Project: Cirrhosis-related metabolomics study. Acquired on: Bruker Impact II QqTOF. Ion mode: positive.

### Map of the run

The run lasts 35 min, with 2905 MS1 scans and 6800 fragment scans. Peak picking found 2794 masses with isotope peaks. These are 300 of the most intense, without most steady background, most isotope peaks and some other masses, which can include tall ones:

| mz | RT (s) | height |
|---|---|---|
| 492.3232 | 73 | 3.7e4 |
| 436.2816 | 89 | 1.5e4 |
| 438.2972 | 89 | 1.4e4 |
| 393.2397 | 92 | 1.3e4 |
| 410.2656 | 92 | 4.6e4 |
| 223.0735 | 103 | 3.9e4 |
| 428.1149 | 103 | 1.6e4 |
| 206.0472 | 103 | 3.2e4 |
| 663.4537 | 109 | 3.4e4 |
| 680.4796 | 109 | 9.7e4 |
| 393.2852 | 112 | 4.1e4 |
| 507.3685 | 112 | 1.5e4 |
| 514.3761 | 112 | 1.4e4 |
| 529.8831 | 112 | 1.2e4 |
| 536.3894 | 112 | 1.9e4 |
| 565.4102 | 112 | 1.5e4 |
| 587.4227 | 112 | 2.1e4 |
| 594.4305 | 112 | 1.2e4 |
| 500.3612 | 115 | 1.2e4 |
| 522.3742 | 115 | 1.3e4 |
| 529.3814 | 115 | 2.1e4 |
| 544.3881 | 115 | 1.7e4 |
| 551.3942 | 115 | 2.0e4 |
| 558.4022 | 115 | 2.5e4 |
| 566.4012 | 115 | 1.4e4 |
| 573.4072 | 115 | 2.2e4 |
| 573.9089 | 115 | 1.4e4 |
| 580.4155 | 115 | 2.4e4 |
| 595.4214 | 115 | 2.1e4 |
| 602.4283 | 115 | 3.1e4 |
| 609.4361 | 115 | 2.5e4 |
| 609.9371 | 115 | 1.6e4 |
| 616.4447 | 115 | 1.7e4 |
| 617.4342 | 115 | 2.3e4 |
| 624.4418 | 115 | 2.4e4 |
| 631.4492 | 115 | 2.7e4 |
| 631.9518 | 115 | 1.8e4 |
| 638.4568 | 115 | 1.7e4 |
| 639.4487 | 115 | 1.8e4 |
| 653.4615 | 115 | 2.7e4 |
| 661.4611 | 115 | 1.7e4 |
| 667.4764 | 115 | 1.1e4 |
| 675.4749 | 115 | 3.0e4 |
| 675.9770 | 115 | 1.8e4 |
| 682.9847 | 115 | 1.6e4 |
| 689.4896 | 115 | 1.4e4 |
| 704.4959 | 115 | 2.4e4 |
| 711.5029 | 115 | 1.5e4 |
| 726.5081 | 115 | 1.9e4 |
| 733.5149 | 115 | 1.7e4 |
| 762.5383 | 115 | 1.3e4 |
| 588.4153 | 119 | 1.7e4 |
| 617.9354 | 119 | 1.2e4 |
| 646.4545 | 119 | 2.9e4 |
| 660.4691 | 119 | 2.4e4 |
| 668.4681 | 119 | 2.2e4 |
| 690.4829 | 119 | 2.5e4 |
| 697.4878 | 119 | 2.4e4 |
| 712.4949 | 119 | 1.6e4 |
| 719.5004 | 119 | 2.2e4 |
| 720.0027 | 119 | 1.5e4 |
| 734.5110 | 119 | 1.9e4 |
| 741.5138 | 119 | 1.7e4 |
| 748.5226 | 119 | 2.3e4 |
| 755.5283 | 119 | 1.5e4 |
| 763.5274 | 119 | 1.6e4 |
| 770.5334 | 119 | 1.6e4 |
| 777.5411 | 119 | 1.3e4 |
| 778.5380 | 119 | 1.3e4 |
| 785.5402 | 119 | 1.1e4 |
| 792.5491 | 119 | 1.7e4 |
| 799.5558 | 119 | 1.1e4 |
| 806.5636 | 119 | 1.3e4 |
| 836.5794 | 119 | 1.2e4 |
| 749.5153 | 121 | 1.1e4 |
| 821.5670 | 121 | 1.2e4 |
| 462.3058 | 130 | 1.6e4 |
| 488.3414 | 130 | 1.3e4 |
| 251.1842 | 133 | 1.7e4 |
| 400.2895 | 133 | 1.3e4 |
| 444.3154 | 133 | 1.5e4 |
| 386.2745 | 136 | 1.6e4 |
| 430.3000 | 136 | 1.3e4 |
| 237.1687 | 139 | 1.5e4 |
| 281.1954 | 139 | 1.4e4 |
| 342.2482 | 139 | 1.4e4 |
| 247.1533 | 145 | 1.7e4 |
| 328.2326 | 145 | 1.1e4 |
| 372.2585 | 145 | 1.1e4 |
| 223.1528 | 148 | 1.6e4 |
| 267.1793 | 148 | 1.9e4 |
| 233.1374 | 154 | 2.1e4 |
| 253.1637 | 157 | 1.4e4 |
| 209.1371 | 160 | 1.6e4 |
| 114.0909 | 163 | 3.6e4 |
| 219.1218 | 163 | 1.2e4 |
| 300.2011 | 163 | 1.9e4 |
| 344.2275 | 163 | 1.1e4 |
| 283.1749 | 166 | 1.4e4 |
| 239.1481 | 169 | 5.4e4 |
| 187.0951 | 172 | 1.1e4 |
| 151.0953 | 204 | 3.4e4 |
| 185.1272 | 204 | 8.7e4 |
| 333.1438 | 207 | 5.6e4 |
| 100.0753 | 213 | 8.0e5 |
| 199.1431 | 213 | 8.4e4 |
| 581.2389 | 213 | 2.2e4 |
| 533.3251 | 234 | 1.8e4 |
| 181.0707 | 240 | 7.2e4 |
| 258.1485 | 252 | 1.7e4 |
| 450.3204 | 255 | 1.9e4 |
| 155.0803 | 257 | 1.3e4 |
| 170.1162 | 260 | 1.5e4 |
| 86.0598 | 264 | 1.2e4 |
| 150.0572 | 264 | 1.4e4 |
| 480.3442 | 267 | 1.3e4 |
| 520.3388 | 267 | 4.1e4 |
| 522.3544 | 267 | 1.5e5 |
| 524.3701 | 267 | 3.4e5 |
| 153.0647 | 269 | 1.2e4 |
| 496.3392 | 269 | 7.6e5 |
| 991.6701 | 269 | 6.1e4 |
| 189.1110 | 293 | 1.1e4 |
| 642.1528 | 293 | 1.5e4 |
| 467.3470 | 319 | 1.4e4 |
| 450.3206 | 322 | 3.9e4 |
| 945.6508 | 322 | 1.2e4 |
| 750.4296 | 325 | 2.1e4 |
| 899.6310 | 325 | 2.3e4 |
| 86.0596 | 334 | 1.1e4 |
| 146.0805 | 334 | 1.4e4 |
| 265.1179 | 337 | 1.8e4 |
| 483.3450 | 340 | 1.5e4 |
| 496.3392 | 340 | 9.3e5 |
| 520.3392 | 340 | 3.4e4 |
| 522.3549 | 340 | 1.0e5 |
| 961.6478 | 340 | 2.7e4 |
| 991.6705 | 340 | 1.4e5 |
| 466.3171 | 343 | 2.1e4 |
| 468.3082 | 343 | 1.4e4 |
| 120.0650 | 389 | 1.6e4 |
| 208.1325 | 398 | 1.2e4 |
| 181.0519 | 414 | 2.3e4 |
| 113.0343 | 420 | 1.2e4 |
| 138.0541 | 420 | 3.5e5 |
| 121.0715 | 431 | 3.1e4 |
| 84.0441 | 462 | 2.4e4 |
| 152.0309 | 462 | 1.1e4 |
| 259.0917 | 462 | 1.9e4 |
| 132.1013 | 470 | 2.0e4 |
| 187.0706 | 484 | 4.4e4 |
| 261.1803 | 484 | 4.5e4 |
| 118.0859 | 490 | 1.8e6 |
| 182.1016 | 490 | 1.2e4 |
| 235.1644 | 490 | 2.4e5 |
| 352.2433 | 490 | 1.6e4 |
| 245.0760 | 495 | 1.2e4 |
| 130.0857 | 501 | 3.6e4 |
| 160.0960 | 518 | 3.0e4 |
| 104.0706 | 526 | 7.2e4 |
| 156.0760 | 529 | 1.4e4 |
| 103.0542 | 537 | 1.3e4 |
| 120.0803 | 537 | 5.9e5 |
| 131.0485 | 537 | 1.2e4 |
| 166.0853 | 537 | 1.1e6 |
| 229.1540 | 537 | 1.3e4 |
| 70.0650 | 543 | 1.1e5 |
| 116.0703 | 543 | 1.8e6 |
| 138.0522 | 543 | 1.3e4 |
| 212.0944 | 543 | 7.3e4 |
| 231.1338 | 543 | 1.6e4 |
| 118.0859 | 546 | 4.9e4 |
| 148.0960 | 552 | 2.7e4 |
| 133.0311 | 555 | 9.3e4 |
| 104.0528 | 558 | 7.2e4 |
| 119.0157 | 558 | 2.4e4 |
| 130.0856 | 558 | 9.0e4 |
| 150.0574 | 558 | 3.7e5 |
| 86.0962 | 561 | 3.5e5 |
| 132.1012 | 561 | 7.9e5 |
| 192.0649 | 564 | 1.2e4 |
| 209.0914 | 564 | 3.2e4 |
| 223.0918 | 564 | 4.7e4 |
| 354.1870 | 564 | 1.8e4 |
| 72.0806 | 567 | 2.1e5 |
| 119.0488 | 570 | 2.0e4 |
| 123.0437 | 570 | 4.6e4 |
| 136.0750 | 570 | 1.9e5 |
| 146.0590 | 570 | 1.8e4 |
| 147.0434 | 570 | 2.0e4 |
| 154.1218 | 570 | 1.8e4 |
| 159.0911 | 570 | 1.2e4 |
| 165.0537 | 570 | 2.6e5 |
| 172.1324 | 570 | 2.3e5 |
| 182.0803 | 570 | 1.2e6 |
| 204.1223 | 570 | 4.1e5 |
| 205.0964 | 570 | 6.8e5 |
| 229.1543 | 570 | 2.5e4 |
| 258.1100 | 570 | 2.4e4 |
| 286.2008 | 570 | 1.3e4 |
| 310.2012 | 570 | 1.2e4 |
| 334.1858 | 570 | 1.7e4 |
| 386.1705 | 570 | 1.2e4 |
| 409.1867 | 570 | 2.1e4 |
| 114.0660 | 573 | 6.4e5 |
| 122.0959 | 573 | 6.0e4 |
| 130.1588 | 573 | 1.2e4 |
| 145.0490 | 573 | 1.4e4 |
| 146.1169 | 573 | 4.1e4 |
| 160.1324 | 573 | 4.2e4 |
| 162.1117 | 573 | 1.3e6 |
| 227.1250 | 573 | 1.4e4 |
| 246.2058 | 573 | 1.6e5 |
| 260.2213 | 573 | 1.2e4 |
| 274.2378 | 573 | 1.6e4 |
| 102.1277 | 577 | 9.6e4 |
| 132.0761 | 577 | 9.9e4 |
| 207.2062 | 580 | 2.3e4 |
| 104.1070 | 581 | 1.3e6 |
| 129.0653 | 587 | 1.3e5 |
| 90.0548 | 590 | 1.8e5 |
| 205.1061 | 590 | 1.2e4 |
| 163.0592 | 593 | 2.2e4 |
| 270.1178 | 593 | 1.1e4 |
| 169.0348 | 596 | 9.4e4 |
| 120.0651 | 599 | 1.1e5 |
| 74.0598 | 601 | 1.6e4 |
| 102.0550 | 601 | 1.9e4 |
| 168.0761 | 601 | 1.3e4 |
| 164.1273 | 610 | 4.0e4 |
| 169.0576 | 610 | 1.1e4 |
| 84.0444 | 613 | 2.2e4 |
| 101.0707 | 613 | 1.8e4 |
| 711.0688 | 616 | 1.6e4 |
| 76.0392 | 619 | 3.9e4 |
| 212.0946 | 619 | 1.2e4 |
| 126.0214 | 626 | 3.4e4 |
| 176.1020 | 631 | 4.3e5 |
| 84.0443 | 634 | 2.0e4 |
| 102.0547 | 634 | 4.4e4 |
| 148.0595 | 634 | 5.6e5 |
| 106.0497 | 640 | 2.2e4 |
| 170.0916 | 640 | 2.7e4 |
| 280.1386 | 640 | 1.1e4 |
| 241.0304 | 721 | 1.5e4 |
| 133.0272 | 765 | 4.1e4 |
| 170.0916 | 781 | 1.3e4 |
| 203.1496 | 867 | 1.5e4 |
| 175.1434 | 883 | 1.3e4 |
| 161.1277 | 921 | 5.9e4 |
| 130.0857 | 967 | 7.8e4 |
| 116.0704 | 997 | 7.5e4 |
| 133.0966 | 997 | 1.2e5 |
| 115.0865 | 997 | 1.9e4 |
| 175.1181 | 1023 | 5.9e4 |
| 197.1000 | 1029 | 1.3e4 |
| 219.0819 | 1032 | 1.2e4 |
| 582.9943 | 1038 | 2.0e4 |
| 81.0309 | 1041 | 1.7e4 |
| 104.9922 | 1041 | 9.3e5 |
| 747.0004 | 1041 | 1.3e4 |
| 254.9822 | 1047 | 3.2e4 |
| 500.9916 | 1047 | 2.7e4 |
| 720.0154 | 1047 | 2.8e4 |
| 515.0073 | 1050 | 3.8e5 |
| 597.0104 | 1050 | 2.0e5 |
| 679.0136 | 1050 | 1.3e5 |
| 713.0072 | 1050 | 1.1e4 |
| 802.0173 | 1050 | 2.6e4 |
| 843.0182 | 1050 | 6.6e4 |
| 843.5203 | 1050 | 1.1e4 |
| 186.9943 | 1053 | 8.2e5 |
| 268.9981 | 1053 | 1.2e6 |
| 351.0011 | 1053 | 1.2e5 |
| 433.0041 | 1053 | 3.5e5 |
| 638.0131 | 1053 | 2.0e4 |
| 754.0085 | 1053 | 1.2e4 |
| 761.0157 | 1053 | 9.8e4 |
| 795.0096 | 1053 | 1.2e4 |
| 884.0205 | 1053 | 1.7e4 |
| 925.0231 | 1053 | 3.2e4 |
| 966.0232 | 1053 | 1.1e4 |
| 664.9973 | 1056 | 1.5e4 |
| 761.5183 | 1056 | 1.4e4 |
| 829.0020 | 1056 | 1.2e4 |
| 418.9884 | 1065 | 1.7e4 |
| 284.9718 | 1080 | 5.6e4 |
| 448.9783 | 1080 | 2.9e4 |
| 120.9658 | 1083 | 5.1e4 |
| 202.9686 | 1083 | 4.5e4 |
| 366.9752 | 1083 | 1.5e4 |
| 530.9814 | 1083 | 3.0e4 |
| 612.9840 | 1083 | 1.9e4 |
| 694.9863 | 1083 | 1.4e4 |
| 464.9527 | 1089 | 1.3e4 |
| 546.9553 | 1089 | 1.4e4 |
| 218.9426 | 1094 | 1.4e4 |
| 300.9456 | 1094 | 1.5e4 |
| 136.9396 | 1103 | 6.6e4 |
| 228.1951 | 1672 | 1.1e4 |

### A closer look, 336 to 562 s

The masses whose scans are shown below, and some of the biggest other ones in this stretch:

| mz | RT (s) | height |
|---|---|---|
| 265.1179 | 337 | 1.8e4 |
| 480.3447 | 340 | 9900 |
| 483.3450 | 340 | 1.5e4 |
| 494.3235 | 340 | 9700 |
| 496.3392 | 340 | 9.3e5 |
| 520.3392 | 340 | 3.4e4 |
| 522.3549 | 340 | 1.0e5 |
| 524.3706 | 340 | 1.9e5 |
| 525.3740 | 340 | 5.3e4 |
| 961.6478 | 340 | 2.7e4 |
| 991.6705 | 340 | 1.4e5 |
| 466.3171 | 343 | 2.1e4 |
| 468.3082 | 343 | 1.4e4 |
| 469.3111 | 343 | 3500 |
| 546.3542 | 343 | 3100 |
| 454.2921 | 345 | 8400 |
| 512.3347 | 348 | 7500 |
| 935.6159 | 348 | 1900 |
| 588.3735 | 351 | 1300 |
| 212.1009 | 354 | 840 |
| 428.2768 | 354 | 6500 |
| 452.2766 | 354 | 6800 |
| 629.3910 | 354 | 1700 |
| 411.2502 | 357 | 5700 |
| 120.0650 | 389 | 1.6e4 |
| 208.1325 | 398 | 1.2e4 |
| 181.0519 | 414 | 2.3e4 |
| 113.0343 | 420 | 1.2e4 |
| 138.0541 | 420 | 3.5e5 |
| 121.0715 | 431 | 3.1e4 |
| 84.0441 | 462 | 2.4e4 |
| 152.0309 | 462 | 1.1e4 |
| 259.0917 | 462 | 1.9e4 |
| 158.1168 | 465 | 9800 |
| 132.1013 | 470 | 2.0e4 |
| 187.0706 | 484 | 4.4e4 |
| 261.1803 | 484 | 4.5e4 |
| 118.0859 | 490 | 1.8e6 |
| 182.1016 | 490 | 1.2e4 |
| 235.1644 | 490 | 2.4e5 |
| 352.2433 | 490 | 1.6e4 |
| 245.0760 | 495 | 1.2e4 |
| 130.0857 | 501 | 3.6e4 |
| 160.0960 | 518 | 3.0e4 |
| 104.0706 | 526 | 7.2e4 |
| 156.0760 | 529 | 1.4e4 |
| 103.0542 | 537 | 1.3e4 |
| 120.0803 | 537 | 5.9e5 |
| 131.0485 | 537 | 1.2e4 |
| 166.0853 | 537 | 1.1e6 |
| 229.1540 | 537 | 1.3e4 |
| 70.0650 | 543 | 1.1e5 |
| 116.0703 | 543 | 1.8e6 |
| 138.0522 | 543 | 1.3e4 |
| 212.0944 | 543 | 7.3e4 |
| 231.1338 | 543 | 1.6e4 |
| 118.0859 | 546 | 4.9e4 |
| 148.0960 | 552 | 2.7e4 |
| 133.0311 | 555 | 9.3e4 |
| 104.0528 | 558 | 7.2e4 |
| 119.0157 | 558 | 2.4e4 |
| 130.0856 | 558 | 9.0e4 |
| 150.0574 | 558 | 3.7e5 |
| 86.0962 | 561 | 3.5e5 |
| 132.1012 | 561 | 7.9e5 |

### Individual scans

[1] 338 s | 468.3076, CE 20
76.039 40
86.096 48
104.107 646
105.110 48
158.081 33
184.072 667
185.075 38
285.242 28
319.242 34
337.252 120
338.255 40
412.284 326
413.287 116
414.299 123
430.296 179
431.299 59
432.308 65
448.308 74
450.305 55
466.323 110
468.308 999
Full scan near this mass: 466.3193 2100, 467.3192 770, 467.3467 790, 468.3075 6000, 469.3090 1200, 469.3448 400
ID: Ion formula C22H47NO7P+; adduct and structure open. Estimated probability 1.00. Class: Glycerophospholipids.
Peaks: m/z 76.039 C2H6NO2+; m/z 86.096 C5H12N+; m/z 104.107 C5H14NO+; m/z 158.081 C7H12NO3+; m/z 184.072 C5H15NO4P+; m/z 285.242 C17H33O3+; m/z 412.284 C19H43NO6P+; m/z 414.299 C19H45NO6P+; m/z 430.296 C19H45NO7P+; m/z 468.308 precursor

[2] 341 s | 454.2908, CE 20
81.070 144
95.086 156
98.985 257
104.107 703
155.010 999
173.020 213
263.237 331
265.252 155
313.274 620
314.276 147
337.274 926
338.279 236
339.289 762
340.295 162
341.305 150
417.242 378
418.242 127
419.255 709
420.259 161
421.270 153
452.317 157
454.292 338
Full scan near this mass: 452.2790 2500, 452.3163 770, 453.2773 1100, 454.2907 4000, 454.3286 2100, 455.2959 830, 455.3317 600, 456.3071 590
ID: Ion formula C21H45NO7P+; adduct and structure open. Estimated probability 0.97. Class: Glycerophospholipids. A better scan would help confirm this.
Peaks: m/z 81.070 C6H9+; m/z 95.086 C7H11+; m/z 98.985 H4O4P+; m/z 104.107 C5H14NO+; m/z 155.010 C3H8O5P+; m/z 173.020 C3H10O6P+; m/z 263.237 C18H31O+; m/z 265.252 C18H33O+; m/z 313.274 C19H37O3+; m/z 419.255 C21H40O6P+; m/z 454.292 precursor

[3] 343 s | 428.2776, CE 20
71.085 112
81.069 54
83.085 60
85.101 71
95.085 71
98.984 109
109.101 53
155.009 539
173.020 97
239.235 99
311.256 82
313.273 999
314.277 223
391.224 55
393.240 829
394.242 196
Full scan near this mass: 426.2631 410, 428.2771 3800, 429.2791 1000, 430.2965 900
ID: Best ion formula, uncertain: C19H43NO7P+. Another ion of the same compound would help confirm this. Estimated probability 0.73.
Peaks: m/z 71.085 C5H11+; m/z 81.069 C6H9+; m/z 83.085 C6H11+; m/z 85.101 C6H13+; m/z 95.085 C7H11+; m/z 98.984 H4O4P+; m/z 109.101 C8H13+; m/z 155.009 C3H8O5P+; m/z 173.020 C3H10O6P+; m/z 239.235 C16H31O+; m/z 393.240 C19H38O6P+

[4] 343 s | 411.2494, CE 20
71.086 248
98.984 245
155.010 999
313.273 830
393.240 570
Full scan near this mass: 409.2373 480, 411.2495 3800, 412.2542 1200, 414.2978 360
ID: Probably LPA 16:0, C19H39O7P, as [M+H]+. Estimated probability 0.73.
Peaks: m/z 71.086 C5H11+; m/z 98.984 H4O4P+; m/z 155.010 C3H8O5P+; m/z 313.273 C19H37O3+; m/z 393.240 C19H38O6P+

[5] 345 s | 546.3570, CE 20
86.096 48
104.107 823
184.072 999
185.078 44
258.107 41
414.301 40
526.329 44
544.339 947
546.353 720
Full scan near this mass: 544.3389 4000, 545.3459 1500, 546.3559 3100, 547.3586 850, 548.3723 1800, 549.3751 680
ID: Ion formula C26H54NNaO7P+; adduct and structure open. Estimated probability 0.97. Class: Glycerophospholipids. Another ion of the same compound would help confirm this.
Peaks: m/z 86.096 C5H12N+; m/z 104.107 C5H14NO+; m/z 546.353 precursor

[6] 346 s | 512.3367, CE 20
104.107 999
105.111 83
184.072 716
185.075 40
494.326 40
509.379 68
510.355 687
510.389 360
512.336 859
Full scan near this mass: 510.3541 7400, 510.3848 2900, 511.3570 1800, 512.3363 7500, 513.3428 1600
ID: A weak lead: LPC 16:0;O, C24H50NO8P, [M+H]+. Estimated probability 0.83.
Peaks: m/z 104.107 C5H14NO+; m/z 184.072 C5H15NO4P+; m/z 494.326 C24H49NO7P+; m/z 512.336 precursor

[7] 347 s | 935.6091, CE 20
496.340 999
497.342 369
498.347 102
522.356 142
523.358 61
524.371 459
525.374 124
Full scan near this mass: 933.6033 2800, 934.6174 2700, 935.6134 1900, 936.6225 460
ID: A weak lead: LPC 14:0, C22H46NO7P, [2M+H]+. Another ion of the same compound would help confirm this. Estimated probability 0.64.
Peaks: m/z 522.356 C26H53NO7P+; m/z 524.371 C26H55NO7P+

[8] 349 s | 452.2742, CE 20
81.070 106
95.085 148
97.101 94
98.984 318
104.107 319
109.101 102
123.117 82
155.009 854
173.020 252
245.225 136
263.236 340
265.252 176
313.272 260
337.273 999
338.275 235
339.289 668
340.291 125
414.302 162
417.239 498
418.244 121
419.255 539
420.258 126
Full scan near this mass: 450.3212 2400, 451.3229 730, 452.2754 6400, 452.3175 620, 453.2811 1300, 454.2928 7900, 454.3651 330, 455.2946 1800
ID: Best ion formula, uncertain: C21H43NO7P+. Another ion of the same compound would help confirm this. Estimated probability 0.88.
Peaks: m/z 81.070 C6H9+; m/z 95.085 C7H11+; m/z 97.101 C7H13+; m/z 98.984 H4O4P+; m/z 109.101 C8H13+; m/z 123.117 C9H15+; m/z 155.009 C3H8O5P+; m/z 173.020 C3H10O6P+; m/z 245.225 C18H29+; m/z 263.236 C18H31O+; m/z 265.252 C18H33O+; m/z 313.272 C19H37O3+; m/z 417.239 C21H38O6P+

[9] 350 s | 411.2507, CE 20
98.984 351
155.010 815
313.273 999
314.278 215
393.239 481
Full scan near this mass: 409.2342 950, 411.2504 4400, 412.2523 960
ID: Probably LPA 16:0, C19H39O7P, as [M+H]+. Estimated probability 0.73.
Peaks: m/z 98.984 H4O4P+; m/z 155.010 C3H8O5P+; m/z 313.273 C19H37O3+; m/z 393.239 C19H38O6P+

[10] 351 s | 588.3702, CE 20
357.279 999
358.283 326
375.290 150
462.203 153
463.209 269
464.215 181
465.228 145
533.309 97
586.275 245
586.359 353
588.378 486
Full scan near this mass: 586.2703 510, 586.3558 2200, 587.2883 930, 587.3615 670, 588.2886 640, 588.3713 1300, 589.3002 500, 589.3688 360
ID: Best ion formula, uncertain: C30H52NO10+. What was isolated is the M+2 isotope of that ion. Estimated probability 0.51.

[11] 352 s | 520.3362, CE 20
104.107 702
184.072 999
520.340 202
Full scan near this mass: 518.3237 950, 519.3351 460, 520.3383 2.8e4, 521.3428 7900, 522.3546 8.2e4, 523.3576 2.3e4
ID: C26H51NO7P+; most likely C26H50NO7P as [M+H]+. No structure assigned. Estimated probability 0.96. Class: Glycerophospholipids.
Peaks: m/z 104.107 C5H14NO+; m/z 184.072 C5H15NO4P+; m/z 520.340 precursor

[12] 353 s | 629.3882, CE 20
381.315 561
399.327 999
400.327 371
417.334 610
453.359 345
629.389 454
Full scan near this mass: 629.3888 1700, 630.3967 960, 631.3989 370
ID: Best ion formula, uncertain: C33H57O11+. Estimated probability 0.53.
Peaks: m/z 399.327 C27H43O2+; m/z 417.334 C27H45O3+; m/z 453.359 C27H49O5+; m/z 629.389 precursor

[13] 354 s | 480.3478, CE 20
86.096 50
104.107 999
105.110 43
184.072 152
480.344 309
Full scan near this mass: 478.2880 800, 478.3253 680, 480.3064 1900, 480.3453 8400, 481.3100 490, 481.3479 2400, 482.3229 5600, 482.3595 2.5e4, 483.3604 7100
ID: C24H51NO6P+; most likely C24H50NO6P as [M+H]+. No structure assigned. Estimated probability 0.93. Class: Glycerophospholipids.
Peaks: m/z 86.096 C5H12N+; m/z 104.107 C5H14NO+; m/z 184.072 C5H15NO4P+; m/z 480.344 precursor

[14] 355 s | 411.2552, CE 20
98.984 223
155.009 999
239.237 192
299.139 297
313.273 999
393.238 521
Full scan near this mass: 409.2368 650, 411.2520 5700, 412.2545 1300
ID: A weak lead: LPA 16:0, C19H39O7P, [M+H]+. Estimated probability 0.51.
Peaks: m/z 98.984 H4O4P+; m/z 155.009 C3H8O5P+; m/z 239.237 C16H31O+; m/z 313.273 C19H37O3+; m/z 393.238 C19H38O6P+

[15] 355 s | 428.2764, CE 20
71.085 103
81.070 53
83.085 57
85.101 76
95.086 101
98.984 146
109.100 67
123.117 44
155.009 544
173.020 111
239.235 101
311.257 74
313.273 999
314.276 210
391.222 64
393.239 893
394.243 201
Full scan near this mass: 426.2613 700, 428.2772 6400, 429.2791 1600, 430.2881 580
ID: Comes out with scan 4, and the two masses fit one molecule, C19H39O7P, as [M+H]+ there and [M+NH4]+ here. That would make the ion C19H43NO7P+.
Peaks: m/z 71.085 C5H11+; m/z 81.070 C6H9+; m/z 83.085 C6H11+; m/z 85.101 C6H13+; m/z 95.086 C7H11+; m/z 98.984 H4O4P+; m/z 109.100 C8H13+; m/z 123.117 C9H15+; m/z 155.009 C3H8O5P+; m/z 173.020 C3H10O6P+; m/z 239.235 C16H31O+; m/z 393.239 C19H38O6P+

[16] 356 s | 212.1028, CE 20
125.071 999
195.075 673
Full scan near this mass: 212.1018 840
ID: C9H14N3O3+; most likely C9H13N3O3 as [M+H]+. No structure assigned. Estimated probability 0.74.
Peaks: m/z 125.071 C6H9N2O+; m/z 195.075 C9H11N2O3+

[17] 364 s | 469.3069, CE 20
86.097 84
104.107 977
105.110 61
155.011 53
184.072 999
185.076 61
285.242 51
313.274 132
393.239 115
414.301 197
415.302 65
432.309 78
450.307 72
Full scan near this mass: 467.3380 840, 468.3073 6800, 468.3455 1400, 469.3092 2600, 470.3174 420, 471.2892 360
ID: Ion formula C22H47NO7P+; adduct and structure open. What was isolated is the M+1 isotope of that ion. Estimated probability 0.93.

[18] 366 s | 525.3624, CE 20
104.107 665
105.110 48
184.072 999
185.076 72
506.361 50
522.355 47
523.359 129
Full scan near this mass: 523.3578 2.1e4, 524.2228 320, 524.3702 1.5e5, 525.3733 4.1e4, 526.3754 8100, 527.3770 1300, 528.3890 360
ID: Best ion formula, uncertain: C25H54N2O7P+. Estimated probability 0.85. Class: Glycerophospholipids.
Peaks: m/z 104.107 C5H14NO+; m/z 184.072 C5H15NO4P+

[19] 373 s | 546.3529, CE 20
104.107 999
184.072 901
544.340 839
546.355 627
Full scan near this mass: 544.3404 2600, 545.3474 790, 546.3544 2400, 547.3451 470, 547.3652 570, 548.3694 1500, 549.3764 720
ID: Ion formula C26H54NNaO7P+; adduct and structure open. Estimated probability 0.98. Class: Glycerophospholipids. Another ion of the same compound would help confirm this.
Peaks: m/z 104.107 C5H14NO+; m/z 546.355 precursor

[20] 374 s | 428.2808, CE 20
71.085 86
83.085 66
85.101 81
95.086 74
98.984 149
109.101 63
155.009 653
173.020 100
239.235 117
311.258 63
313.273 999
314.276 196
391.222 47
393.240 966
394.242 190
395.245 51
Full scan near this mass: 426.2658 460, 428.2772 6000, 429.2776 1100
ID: This mass peaks at the same time as that of scan 4, and together they fit one molecule, C19H39O7P, as [M+H]+ there and [M+NH4]+ here. That would make the ion C19H43NO7P+.
Peaks: m/z 71.085 C5H11+; m/z 83.085 C6H11+; m/z 85.101 C6H13+; m/z 95.086 C7H11+; m/z 98.984 H4O4P+; m/z 109.101 C8H13+; m/z 155.009 C3H8O5P+; m/z 173.020 C3H10O6P+; m/z 239.235 C16H31O+; m/z 393.240 C19H38O6P+

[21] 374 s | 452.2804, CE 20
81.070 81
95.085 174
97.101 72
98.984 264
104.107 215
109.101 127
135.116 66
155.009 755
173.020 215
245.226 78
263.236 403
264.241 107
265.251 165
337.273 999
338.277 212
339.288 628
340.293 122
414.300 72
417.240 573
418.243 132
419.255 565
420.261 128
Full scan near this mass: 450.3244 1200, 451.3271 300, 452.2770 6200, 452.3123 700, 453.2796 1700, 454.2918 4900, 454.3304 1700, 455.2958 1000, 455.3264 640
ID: Best ion formula, uncertain: C21H43NO7P+. Another ion of the same compound would help confirm this. Estimated probability 0.85.
Peaks: m/z 81.070 C6H9+; m/z 95.085 C7H11+; m/z 97.101 C7H13+; m/z 98.984 H4O4P+; m/z 109.101 C8H13+; m/z 135.116 C10H15+; m/z 155.009 C3H8O5P+; m/z 173.020 C3H10O6P+; m/z 245.226 C18H29+; m/z 263.236 C18H31O+; m/z 265.251 C18H33O+; m/z 417.240 C21H38O6P+

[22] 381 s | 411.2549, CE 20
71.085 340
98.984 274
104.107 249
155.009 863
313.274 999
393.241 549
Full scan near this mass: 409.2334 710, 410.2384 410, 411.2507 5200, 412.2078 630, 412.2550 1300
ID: A weak lead: LPA 16:0, C19H39O7P, [M+H]+. Estimated probability 0.58.
Peaks: m/z 71.085 C5H11+; m/z 98.984 H4O4P+; m/z 155.009 C3H8O5P+; m/z 313.274 C19H37O3+; m/z 393.241 C19H38O6P+

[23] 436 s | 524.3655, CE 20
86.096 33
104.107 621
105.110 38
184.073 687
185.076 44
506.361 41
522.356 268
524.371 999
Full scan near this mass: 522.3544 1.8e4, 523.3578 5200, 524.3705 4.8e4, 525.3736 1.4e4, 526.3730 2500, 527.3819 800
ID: Ion formula C26H55NO7P+; adduct and structure open. Estimated probability 0.97. Class: Glycerophospholipids. A better scan would help confirm this.
Peaks: m/z 86.096 C5H12N+; m/z 104.107 C5H14NO+; m/z 184.073 C5H15NO4P+; m/z 506.361 C26H53NO6P+; m/z 524.371 precursor

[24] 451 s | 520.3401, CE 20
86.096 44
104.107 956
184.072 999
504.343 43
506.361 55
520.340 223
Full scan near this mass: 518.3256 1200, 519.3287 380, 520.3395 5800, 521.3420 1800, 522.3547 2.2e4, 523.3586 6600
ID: C26H51NO7P+; most likely C26H50NO7P as [M+H]+. No structure assigned. Estimated probability 0.95. Class: Glycerophospholipids.
Peaks: m/z 86.096 C5H12N+; m/z 104.107 C5H14NO+; m/z 184.072 C5H15NO4P+; m/z 520.340 precursor

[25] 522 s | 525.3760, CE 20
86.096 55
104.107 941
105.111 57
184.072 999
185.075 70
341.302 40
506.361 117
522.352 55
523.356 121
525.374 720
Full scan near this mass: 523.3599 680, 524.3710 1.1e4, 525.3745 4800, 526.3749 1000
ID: Ion formula C26H55NO7P+; adduct and structure open. Estimated probability 0.93. Class: Glycerophospholipids. What was isolated is the M+1 isotope of that ion.

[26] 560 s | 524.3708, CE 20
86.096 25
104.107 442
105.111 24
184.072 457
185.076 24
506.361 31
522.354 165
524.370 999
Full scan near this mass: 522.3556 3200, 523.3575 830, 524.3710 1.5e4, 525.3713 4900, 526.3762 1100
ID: Ion formula C26H55NO7P+; adduct and structure open. Estimated probability 1.00. Class: Glycerophospholipids.
Peaks: m/z 86.096 C5H12N+; m/z 104.107 C5H14NO+; m/z 184.072 C5H15NO4P+; m/z 506.361 C26H53NO6P+; m/z 524.370 precursor

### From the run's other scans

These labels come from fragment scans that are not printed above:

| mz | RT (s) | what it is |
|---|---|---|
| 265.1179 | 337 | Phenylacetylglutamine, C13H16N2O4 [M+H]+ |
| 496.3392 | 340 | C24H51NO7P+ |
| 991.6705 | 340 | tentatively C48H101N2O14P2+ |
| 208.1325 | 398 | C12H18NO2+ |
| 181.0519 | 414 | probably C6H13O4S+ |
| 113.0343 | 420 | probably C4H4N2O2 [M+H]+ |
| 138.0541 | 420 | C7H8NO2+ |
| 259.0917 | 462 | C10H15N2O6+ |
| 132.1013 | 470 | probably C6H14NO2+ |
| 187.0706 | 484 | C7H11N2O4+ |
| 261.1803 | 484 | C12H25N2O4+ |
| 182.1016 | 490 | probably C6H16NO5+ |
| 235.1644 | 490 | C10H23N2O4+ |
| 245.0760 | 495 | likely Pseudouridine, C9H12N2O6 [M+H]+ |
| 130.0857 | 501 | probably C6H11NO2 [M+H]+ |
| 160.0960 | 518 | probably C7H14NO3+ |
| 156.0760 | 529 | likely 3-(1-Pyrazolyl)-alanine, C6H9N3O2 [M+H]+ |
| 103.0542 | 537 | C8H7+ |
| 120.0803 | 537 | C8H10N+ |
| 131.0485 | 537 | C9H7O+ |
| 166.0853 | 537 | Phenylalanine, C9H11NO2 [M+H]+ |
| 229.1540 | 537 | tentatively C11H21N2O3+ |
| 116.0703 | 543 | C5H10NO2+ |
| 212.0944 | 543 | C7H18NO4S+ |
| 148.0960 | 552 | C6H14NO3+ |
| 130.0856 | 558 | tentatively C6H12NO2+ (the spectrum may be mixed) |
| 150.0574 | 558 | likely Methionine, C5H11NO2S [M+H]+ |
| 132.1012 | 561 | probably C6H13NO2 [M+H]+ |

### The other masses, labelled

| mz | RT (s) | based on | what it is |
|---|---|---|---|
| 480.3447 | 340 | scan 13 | probably C24H50NO6P [M+H]+ |
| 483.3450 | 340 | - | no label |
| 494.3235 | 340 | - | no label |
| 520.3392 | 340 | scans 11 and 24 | probably C26H50NO7P [M+H]+ |
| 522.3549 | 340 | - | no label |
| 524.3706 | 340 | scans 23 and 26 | probably C26H55NO7P+ |
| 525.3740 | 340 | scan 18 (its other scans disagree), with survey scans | probably an isotope peak of 524.3706, and not the ion that its scan alone suggests |
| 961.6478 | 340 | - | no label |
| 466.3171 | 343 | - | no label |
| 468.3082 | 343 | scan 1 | C22H47NO7P+ |
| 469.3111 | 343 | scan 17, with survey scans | probably an isotope peak of 468.3082 |
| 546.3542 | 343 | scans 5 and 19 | probably C26H54NNaO7P+ |
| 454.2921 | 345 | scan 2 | probably C21H45NO7P+ |
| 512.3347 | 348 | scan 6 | tentatively LPC 16:0;O, C24H50NO8P [M+H]+ |
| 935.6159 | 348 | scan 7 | tentatively LPC 14:0, C22H46NO7P [2M+H]+ |
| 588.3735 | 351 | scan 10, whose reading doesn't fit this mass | no label |
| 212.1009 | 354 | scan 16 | probably C9H13N3O3 [M+H]+ |
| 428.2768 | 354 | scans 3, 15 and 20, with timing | probably [M+NH4]+ of the molecule that gives 411.2502 (likely LPA 16:0) |
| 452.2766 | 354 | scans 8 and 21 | tentatively C21H43NO7P+ |
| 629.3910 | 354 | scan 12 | tentatively C33H57O11+ |
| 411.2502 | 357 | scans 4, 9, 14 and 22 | likely LPA 16:0, C19H39O7P [M+H]+ |
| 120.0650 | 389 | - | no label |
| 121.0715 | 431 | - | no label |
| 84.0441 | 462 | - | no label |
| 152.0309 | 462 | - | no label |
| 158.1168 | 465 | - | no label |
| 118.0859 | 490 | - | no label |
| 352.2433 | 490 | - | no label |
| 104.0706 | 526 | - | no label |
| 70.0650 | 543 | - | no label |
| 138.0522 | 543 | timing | probably [M+Na]+ of the molecule that gives 116.0703 (C5H9NO2) |
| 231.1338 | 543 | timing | probably [2M+H]+ of the molecule that gives 116.0703 (C5H9NO2) |
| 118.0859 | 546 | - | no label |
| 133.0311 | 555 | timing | probably [M+H-NH3]+ of the molecule that gives 150.0574 (likely Methionine) |
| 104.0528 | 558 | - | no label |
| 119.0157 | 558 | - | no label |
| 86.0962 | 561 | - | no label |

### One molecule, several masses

- At 357 s, 2 masses probably come from one molecule, likely LPA 16:0 (C19H39O7P): 411.2502 [M+H]+ and 428.2768 [M+NH4]+.
- At 543 s, 3 masses probably come from one molecule, C5H9NO2: 116.0703 [M+H]+, 138.0522 [M+Na]+ and 231.1338 [2M+H]+.
- At 558 s, 2 masses probably come from one molecule, likely Methionine (C5H11NO2S): 150.0574 [M+H]+ and 133.0311 [M+H-NH3]+.